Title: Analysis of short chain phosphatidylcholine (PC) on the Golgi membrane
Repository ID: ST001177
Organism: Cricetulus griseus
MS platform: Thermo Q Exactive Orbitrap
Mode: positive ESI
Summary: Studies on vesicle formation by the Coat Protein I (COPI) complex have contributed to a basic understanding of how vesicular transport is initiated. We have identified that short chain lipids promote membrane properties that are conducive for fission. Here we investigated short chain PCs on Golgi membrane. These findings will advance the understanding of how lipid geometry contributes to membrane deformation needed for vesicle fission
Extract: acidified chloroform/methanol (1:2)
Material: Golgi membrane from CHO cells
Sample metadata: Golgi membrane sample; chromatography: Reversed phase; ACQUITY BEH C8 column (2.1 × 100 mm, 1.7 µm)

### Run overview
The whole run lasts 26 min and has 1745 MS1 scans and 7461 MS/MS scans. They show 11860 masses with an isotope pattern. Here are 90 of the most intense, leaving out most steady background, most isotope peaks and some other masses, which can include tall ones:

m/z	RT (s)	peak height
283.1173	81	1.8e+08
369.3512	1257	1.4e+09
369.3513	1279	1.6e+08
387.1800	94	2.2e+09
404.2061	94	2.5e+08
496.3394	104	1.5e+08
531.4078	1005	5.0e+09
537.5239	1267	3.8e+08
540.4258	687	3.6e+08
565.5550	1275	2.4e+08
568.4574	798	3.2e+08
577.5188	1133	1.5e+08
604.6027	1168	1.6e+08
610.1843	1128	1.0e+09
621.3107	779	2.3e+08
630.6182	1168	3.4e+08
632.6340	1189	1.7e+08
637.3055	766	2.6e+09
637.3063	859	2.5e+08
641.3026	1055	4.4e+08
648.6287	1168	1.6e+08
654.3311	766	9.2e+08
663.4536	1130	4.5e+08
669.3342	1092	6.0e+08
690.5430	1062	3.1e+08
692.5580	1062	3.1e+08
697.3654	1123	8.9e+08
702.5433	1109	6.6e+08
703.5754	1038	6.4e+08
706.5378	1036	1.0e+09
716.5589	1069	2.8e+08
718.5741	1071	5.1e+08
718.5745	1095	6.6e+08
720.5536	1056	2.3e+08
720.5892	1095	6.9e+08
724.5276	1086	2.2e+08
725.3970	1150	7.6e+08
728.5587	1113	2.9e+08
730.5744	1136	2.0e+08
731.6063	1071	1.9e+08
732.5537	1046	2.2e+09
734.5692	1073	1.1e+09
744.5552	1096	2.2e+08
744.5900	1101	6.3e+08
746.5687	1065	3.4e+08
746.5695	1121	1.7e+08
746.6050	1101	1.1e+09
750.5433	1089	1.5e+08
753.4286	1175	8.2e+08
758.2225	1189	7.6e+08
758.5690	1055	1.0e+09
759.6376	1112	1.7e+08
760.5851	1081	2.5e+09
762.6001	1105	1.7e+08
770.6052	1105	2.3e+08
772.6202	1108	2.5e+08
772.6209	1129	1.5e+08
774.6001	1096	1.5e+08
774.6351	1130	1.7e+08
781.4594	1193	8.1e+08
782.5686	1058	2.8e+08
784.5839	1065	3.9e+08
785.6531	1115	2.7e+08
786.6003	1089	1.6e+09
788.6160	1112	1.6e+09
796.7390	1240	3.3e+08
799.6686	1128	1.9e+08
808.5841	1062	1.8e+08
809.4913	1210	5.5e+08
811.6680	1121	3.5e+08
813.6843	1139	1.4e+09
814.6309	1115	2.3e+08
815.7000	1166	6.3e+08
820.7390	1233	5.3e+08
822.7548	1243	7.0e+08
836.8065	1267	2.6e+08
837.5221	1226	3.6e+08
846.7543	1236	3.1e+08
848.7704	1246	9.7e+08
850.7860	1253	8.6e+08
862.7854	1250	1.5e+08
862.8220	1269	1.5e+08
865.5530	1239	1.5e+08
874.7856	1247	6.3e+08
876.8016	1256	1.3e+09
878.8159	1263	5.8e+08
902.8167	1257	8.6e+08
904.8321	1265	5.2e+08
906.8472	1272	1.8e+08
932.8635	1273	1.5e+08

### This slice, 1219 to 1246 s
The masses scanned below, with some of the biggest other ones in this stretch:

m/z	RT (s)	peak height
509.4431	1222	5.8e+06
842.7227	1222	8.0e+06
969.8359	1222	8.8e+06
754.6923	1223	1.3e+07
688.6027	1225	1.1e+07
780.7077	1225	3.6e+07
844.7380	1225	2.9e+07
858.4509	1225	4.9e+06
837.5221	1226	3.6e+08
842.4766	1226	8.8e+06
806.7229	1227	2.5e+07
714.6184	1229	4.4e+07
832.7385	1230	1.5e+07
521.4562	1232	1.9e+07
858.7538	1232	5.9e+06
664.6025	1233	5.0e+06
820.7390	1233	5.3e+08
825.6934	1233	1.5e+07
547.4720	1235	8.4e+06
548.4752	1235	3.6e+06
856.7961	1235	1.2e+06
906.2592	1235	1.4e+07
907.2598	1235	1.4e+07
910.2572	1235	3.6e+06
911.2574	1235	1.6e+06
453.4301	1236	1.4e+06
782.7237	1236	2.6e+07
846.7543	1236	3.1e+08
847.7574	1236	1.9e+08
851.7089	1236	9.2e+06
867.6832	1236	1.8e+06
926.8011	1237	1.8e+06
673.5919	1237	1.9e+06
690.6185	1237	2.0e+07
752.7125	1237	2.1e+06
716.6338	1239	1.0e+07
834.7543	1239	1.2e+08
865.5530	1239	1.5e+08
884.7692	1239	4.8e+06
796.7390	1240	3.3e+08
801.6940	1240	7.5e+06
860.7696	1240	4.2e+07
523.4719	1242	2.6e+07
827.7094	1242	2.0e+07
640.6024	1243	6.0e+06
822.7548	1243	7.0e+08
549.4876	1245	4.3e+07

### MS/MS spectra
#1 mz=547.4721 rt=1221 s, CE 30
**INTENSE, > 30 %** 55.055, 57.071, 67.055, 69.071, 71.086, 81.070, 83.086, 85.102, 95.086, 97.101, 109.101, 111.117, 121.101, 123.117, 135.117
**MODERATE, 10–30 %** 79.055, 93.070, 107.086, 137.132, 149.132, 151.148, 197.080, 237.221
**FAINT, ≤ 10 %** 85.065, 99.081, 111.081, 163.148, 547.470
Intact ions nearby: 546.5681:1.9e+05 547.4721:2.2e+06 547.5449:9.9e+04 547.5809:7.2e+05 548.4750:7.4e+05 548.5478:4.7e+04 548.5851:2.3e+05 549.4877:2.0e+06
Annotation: The ion is C35H63O4+. Likely class: Glycerolipids.
Peaks: m/z 55.055 C4H7+; m/z 57.071 C4H9+; m/z 67.055 C5H7+; m/z 69.071 C5H9+; m/z 71.086 C5H11+; m/z 79.055 C6H7+; m/z 81.070 C6H9+; m/z 83.086 C6H11+; m/z 85.065 C5H9O+; m/z 85.102 C6H13+; m/z 93.070 C7H9+; m/z 95.086 C7H11+; m/z 97.101 C7H13+; m/z 99.081 C6H11O+; m/z 107.086 C8H11+; m/z 109.101 C8H13+; m/z 111.081 C7H11O+; m/z 111.117 C8H15+; m/z 121.101 C9H13+; m/z 135.117 C10H15+; m/z 137.132 C10H17+; m/z 149.132 C11H17+; m/z 151.148 C11H19+; m/z 163.148 C12H19+; m/z 197.080 C10H13O4+; m/z 547.470 C35H63O4+ precursor

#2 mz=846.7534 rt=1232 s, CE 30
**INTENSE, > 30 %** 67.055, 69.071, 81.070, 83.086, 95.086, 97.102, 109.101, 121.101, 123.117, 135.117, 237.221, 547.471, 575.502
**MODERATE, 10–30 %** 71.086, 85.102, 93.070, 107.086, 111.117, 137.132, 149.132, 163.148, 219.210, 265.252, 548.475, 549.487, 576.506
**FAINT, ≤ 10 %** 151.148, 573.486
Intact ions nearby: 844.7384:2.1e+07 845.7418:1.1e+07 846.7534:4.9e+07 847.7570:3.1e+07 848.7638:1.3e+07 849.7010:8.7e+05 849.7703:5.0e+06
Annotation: Level 3: TG 50:3 | C53H96O6 | [M+NH4]+.
Peaks: m/z 67.055 C5H7+; m/z 69.071 C5H9+; m/z 71.086 C5H11+; m/z 81.070 C6H9+; m/z 83.086 C6H11+; m/z 85.102 C6H13+; m/z 93.070 C7H9+; m/z 95.086 C7H11+; m/z 97.102 C7H13+; m/z 107.086 C8H11+; m/z 109.101 C8H13+; m/z 111.117 C8H15+; m/z 121.101 C9H13+; m/z 135.117 C10H15+; m/z 137.132 C10H17+; m/z 149.132 C11H17+; m/z 151.148 C11H19+; m/z 163.148 C12H19+; m/z 219.210 C16H27+; m/z 237.221 C16H29O+; m/z 265.252 C18H33O+; m/z 575.502 C37H67O4+

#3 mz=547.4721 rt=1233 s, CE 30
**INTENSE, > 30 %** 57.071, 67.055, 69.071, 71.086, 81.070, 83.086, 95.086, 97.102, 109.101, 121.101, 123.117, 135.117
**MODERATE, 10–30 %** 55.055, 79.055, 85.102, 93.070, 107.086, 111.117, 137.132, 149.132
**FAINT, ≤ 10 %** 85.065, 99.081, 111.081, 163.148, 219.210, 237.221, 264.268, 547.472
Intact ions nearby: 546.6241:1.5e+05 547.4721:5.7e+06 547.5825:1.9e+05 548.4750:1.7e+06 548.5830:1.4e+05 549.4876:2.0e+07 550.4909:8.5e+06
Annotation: C35H63O4+; most likely C35H64O5 as [M+H-H2O]+. No structure assigned. Likely class: Glycerolipids.
Peaks: m/z 55.055 C4H7+; m/z 57.071 C4H9+; m/z 67.055 C5H7+; m/z 69.071 C5H9+; m/z 71.086 C5H11+; m/z 79.055 C6H7+; m/z 81.070 C6H9+; m/z 83.086 C6H11+; m/z 85.065 C5H9O+; m/z 85.102 C6H13+; m/z 93.070 C7H9+; m/z 95.086 C7H11+; m/z 97.102 C7H13+; m/z 99.081 C6H11O+; m/z 107.086 C8H11+; m/z 109.101 C8H13+; m/z 111.081 C7H11O+; m/z 111.117 C8H15+; m/z 121.101 C9H13+; m/z 135.117 C10H15+; m/z 137.132 C10H17+; m/z 149.132 C11H17+; m/z 163.148 C12H19+; m/z 219.210 C16H27+; m/z 237.221 C16H29O+; m/z 547.472 C35H63O4+ precursor

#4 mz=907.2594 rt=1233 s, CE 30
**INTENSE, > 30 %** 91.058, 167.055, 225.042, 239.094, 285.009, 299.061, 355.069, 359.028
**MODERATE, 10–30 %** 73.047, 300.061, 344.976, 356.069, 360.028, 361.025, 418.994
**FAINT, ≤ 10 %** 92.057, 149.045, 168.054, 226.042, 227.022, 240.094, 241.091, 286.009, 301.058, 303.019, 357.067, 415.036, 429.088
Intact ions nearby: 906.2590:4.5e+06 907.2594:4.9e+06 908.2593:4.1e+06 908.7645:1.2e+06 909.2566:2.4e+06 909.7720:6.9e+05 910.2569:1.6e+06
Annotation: Reads as siloxane background ion.

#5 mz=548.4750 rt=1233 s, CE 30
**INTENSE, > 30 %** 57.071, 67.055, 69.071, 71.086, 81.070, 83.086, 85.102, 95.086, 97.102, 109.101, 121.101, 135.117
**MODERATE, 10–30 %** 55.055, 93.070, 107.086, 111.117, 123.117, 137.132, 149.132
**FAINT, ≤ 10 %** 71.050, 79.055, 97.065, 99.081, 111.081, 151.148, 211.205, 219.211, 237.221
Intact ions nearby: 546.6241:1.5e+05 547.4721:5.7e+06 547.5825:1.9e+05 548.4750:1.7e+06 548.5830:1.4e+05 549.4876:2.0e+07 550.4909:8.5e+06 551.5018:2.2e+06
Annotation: Best ion formula, uncertain: C35H63O4+.

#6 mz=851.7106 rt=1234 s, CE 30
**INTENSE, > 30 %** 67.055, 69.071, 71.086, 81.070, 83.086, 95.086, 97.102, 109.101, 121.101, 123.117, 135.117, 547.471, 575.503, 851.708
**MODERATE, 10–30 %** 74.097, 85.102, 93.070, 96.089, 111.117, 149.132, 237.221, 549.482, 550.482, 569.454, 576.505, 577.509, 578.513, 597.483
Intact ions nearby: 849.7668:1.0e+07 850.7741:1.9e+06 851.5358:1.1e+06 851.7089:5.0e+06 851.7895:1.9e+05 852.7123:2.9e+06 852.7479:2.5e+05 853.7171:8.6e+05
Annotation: Comes out with scan 2, and together they fit one molecule, C53H96O6, as [M+NH4]+ there and [M+Na]+ here. So this ion is probably C53H96NaO6+.
Peaks: m/z 67.055 C5H7+; m/z 69.071 C5H9+; m/z 71.086 C5H11+; m/z 81.070 C6H9+; m/z 83.086 C6H11+; m/z 85.102 C6H13+; m/z 93.070 C7H9+; m/z 95.086 C7H11+; m/z 97.102 C7H13+; m/z 109.101 C8H13+; m/z 111.117 C8H15+; m/z 121.101 C9H13+; m/z 135.117 C10H15+; m/z 149.132 C11H17+; m/z 237.221 C16H29O+; m/z 569.454 C35H62NaO4+; m/z 851.708 C53H96NaO6+ precursor

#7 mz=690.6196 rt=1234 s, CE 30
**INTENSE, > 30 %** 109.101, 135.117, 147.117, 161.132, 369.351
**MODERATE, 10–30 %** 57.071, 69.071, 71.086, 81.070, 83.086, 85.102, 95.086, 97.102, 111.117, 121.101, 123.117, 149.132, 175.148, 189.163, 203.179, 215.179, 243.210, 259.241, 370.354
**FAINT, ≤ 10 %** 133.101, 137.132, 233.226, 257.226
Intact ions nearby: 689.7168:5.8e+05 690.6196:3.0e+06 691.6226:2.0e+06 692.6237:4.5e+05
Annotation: [M+NH4]+ of CE 20:4, C47H76O2 (rule-based lipid annotation).
Peaks: m/z 57.071 C4H9+; m/z 69.071 C5H9+; m/z 71.086 C5H11+; m/z 81.070 C6H9+; m/z 83.086 C6H11+; m/z 85.102 C6H13+; m/z 95.086 C7H11+; m/z 97.102 C7H13+; m/z 109.101 C8H13+; m/z 111.117 C8H15+; m/z 121.101 C9H13+; m/z 133.101 C10H13+; m/z 135.117 C10H15+; m/z 137.132 C10H17+; m/z 147.117 C11H15+; m/z 149.132 C11H17+; m/z 161.132 C12H17+; m/z 175.148 C13H19+; m/z 189.163 C14H21+; m/z 203.179 C15H23+; m/z 215.179 C16H23+; m/z 233.226 C17H29+

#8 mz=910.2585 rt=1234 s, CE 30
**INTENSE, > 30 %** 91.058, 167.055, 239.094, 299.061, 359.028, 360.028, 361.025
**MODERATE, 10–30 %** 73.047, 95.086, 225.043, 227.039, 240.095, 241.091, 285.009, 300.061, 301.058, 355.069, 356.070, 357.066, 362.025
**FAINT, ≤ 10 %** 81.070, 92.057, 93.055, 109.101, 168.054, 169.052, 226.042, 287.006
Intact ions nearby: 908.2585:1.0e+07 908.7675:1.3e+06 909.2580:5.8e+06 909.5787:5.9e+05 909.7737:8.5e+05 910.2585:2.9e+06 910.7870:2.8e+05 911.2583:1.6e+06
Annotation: Small ions: 109.101 C8H13+, 95.086 C7H11+, 93.055 C3H9O3+, 81.070 C6H9+. No confident formula. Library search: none.

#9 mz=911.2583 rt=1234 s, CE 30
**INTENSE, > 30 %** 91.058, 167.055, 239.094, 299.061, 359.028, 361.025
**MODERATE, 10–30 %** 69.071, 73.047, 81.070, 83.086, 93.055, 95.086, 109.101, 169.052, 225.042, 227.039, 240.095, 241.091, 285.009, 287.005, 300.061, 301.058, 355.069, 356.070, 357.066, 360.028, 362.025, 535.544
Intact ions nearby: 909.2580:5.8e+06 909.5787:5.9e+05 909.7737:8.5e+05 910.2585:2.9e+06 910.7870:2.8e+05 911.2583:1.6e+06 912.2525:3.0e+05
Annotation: Small ions: 109.101 C8H13+, 95.086 C7H11+, 93.055 C3H9O3+, 83.086 C6H11+, 81.070 C6H9+, 69.071 C5H9+. No confident formula. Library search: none.

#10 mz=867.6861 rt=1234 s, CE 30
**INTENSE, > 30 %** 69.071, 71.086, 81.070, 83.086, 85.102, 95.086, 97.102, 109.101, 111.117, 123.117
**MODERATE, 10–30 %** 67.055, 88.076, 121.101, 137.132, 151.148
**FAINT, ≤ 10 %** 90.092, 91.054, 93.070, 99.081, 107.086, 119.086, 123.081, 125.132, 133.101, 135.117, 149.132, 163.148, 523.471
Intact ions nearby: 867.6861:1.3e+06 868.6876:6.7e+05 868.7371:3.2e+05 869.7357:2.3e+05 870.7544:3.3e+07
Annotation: Appears at about the same time as scan 2, and together they fit one molecule, C53H96O6, as [M+NH4]+ there and [M+K]+ here. That would make the ion C53H96KO6+.
Peaks: m/z 67.055 C5H7+; m/z 69.071 C5H9+; m/z 71.086 C5H11+; m/z 81.070 C6H9+; m/z 83.086 C6H11+; m/z 85.102 C6H13+; m/z 91.054 C7H7+; m/z 93.070 C7H9+; m/z 95.086 C7H11+; m/z 97.102 C7H13+; m/z 99.081 C6H11O+; m/z 107.086 C8H11+; m/z 109.101 C8H13+; m/z 111.117 C8H15+; m/z 119.086 C9H11+; m/z 121.101 C9H13+; m/z 123.081 C8H11O+; m/z 125.132 C9H17+; m/z 133.101 C10H13+; m/z 135.117 C10H15+; m/z 137.132 C10H17+; m/z 149.132 C11H17+; m/z 151.148 C11H19+; m/z 163.148 C12H19+

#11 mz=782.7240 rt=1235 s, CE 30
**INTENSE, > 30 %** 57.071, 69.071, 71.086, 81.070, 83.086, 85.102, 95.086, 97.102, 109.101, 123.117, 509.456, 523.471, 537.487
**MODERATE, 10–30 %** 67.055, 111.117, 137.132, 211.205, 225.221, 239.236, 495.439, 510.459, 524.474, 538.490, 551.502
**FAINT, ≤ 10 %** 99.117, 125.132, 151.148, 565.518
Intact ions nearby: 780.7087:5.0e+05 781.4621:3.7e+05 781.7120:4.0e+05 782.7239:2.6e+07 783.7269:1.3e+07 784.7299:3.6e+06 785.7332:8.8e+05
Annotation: triacylglycerol; TG 45:0; C48H92O6; [M+NH4]+.
Peaks: m/z 57.071 C4H9+; m/z 67.055 C5H7+; m/z 69.071 C5H9+; m/z 71.086 C5H11+; m/z 81.070 C6H9+; m/z 83.086 C6H11+; m/z 85.102 C6H13+; m/z 95.086 C7H11+; m/z 97.102 C7H13+; m/z 99.117 C7H15+; m/z 109.101 C8H13+; m/z 111.117 C8H15+; m/z 125.132 C9H17+; m/z 137.132 C10H17+; m/z 151.148 C11H19+; m/z 211.205 C14H27O+; m/z 225.221 C15H29O+; m/z 239.236 C16H31O+; m/z 509.456 C32H61O4+; m/z 523.471 C33H63O4+; m/z 537.487 C34H65O4+; m/z 565.518 C36H69O4+

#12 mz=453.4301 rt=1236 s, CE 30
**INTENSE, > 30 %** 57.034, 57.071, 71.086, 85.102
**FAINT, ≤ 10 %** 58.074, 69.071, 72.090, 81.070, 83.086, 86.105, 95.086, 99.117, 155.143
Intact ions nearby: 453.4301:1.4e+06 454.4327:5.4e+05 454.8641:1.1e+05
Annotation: Best ion formula, uncertain: C29H57O3+.
Peaks: m/z 57.034 C3H5O+; m/z 57.071 C4H9+; m/z 69.071 C5H9+; m/z 71.086 C5H11+; m/z 81.070 C6H9+; m/z 85.102 C6H13+; m/z 95.086 C7H11+; m/z 99.117 C7H15+; m/z 155.143 C10H19O+

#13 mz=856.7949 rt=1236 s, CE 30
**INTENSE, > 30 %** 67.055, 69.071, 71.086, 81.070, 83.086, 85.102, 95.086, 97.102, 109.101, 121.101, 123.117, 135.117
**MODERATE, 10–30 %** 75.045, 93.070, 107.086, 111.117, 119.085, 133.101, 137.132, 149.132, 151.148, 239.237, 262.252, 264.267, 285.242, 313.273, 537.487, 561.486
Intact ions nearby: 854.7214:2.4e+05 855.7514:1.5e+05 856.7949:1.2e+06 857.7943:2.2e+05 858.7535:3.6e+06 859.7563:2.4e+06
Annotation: Small ions: 151.148 C11H19+, 149.132 C11H17+, 137.132 C10H17+, 135.117 C10H15+, 133.101 C10H13+, 121.101 C9H13+, 119.085 C9H11+, 111.117 C8H15+, 109.101 C8H13+, 107.086 C8H11+, 97.102 C7H13+, 95.086 C7H11+, 93.070 C7H9+, 85.102 C6H13+, 83.086 C6H11+, 81.070 C6H9+, 75.045 C3H7O2+, 71.086 C5H11+, 69.071 C5H9+, 67.055 C5H7+. No confident formula. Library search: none.

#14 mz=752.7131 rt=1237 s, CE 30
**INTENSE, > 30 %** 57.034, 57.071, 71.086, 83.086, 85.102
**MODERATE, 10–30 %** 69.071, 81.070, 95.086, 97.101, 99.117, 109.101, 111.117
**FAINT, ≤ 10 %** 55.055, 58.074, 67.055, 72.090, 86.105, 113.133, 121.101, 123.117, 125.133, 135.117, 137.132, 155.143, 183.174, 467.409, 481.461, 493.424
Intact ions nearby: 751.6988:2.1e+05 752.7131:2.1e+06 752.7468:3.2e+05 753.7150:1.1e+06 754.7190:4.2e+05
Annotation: Best ion formula, uncertain: C47H94NO5+.
Peaks: m/z 55.055 C4H7+; m/z 57.034 C3H5O+; m/z 57.071 C4H9+; m/z 67.055 C5H7+; m/z 69.071 C5H9+; m/z 71.086 C5H11+; m/z 81.070 C6H9+; m/z 83.086 C6H11+; m/z 85.102 C6H13+; m/z 95.086 C7H11+; m/z 97.101 C7H13+; m/z 99.117 C7H15+; m/z 109.101 C8H13+; m/z 111.117 C8H15+; m/z 113.133 C8H17+; m/z 121.101 C9H13+; m/z 125.133 C9H17+; m/z 137.132 C10H17+; m/z 183.174 C12H23O+

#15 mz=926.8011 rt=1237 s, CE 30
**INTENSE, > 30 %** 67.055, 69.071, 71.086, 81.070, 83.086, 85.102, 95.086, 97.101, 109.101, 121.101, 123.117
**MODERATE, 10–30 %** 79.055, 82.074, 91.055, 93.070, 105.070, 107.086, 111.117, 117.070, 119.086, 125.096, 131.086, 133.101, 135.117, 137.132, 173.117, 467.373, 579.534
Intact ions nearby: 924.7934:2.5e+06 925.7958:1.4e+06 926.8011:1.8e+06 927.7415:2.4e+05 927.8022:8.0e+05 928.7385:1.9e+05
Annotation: Best ion formula, uncertain: C55H108NO9+.
Peaks: m/z 67.055 C5H7+; m/z 69.071 C5H9+; m/z 71.086 C5H11+; m/z 79.055 C6H7+; m/z 81.070 C6H9+; m/z 83.086 C6H11+; m/z 85.102 C6H13+; m/z 91.055 C7H7+; m/z 93.070 C7H9+; m/z 95.086 C7H11+; m/z 97.101 C7H13+; m/z 105.070 C8H9+; m/z 107.086 C8H11+; m/z 109.101 C8H13+; m/z 111.117 C8H15+; m/z 117.070 C9H9+; m/z 119.086 C9H11+; m/z 121.101 C9H13+; m/z 125.096 C8H13O+; m/z 131.086 C10H11+; m/z 133.101 C10H13+; m/z 135.117 C10H15+; m/z 137.132 C10H17+; m/z 173.117 C9H17O3+; m/z 467.373 C28H51O5+; m/z 579.534 C37H71O4+

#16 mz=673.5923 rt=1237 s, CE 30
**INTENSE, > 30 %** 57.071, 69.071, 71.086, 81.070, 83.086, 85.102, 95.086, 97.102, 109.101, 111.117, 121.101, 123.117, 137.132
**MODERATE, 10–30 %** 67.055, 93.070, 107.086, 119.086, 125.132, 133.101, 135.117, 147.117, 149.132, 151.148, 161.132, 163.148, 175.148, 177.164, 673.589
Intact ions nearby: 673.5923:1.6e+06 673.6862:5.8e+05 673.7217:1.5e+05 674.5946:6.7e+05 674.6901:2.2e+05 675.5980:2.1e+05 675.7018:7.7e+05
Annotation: Comes out with scan 7, and the two masses fit one molecule, C47H76O2, as [M+NH4]+ there and [M+H]+ here. Going by this scan only: Small ions: 163.148 C12H19+, 151.148 C11H19+, 149.132 C11H17+, 147.117 C11H15+, 137.132 C10H17+, 135.117 C10H15+, 133.101 C10H13+, 125.132 C9H17+, 121.101 C9H13+, 119.086 C9H11+, 111.117 C8H15+, 109.101 C8H13+, 107.086 C8H11+, 97.102 C7H13+, 95.086 C7H11+, 93.070 C7H9+, 85.102 C6H13+, 83.086 C6H11+, 81.070 C6H9+, 71.086 C5H11+, 69.071 C5H9+, 67.055 C5H7+. No confident formula. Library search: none.

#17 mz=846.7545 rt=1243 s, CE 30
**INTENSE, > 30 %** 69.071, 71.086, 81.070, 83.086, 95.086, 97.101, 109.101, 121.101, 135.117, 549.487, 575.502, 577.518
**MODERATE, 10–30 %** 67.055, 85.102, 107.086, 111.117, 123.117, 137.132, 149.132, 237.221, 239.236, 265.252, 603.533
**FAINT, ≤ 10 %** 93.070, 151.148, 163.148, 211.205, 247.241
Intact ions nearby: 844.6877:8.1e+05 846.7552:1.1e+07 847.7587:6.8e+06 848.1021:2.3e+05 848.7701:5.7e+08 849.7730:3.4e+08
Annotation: The ion is C53H100NO6+. Likely class: Glycerolipids.
Peaks: m/z 67.055 C5H7+; m/z 69.071 C5H9+; m/z 71.086 C5H11+; m/z 81.070 C6H9+; m/z 83.086 C6H11+; m/z 85.102 C6H13+; m/z 93.070 C7H9+; m/z 95.086 C7H11+; m/z 97.101 C7H13+; m/z 107.086 C8H11+; m/z 109.101 C8H13+; m/z 111.117 C8H15+; m/z 121.101 C9H13+; m/z 135.117 C10H15+; m/z 137.132 C10H17+; m/z 149.132 C11H17+; m/z 151.148 C11H19+; m/z 163.148 C12H19+; m/z 211.205 C14H27O+

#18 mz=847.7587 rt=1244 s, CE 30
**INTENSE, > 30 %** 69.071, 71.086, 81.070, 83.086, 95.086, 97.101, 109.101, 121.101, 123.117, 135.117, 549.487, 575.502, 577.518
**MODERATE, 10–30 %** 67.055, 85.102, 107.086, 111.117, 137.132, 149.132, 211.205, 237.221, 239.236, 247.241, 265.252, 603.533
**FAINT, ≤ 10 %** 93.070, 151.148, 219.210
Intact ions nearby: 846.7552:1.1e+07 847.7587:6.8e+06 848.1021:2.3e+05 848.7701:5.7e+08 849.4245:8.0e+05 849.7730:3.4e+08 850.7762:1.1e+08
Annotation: Best ion formula, uncertain: C53H100NO6+.

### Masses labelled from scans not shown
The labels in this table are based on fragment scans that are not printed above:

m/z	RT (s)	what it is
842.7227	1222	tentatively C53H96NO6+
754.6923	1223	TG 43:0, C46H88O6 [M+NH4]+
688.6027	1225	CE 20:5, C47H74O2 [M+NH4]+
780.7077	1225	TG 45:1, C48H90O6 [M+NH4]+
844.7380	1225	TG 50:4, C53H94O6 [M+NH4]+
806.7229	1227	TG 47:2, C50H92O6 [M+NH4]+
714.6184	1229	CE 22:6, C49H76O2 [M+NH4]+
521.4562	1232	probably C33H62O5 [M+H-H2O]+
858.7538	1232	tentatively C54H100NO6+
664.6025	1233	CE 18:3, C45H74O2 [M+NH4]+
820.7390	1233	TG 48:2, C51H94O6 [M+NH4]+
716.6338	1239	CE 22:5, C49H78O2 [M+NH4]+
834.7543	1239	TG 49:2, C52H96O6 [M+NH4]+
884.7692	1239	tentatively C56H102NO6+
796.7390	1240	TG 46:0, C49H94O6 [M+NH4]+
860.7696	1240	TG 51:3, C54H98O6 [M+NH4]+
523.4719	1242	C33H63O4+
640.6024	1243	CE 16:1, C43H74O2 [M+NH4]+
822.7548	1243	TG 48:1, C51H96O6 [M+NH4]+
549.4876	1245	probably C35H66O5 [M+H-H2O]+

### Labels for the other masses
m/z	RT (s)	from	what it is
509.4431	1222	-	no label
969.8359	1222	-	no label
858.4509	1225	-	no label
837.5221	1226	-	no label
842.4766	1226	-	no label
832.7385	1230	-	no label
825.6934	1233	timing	probably [M+Na]+ of the molecule that gives 820.7390 (TG 48:2)
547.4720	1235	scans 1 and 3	probably C35H64O5 [M+H-H2O]+
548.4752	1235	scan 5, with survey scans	probably an isotope peak of 547.4720
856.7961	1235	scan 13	no label
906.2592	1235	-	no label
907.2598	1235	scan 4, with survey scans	probably an isotope peak of 906.2592
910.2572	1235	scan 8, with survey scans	probably an isotope peak of 909.2577
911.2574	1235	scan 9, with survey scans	probably an isotope peak of 909.2577
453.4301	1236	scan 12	tentatively C29H57O3+
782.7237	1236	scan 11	TG 45:0, C48H92O6 [M+NH4]+
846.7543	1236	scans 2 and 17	TG 50:3, C53H96O6 [M+NH4]+
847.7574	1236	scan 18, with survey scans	probably an isotope peak of 846.7543
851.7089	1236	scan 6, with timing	probably [M+Na]+ of the molecule that gives 846.7543 (TG 50:3)
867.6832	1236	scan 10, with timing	probably [M+K]+ of the molecule that gives 846.7543 (TG 50:3)
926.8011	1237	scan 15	tentatively C55H108NO9+
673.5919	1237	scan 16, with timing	probably [M+H]+ of the molecule that gives 690.6185 (CE 20:4)
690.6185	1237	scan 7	CE 20:4, C47H76O2 [M+NH4]+
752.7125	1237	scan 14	tentatively C47H94NO5+
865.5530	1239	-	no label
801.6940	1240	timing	probably [M+Na]+ of the molecule that gives 796.7390 (TG 46:0)
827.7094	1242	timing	probably [M+Na]+ of the molecule that gives 822.7548 (TG 48:1)

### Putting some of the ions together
- At 1233 s, 2 masses probably come from one molecule, TG 48:2 (C51H94O6): 820.7390 [M+NH4]+ and 825.6934 [M+Na]+.
- At 1236 s, 3 masses probably come from one molecule, TG 50:3 (C53H96O6): 846.7543 [M+NH4]+, 851.7089 [M+Na]+ and 867.6832 [M+K]+.
- At 1237 s, 2 masses probably come from one molecule, CE 20:4 (C47H76O2): 690.6185 [M+NH4]+ and 673.5919 [M+H]+.
- At 1240 s, 2 masses probably come from one molecule, TG 46:0 (C49H94O6): 796.7390 [M+NH4]+ and 801.6940 [M+Na]+.
- At 1243 s, 2 masses probably come from one molecule, TG 48:1 (C51H96O6): 822.7548 [M+NH4]+ and 827.7094 [M+Na]+.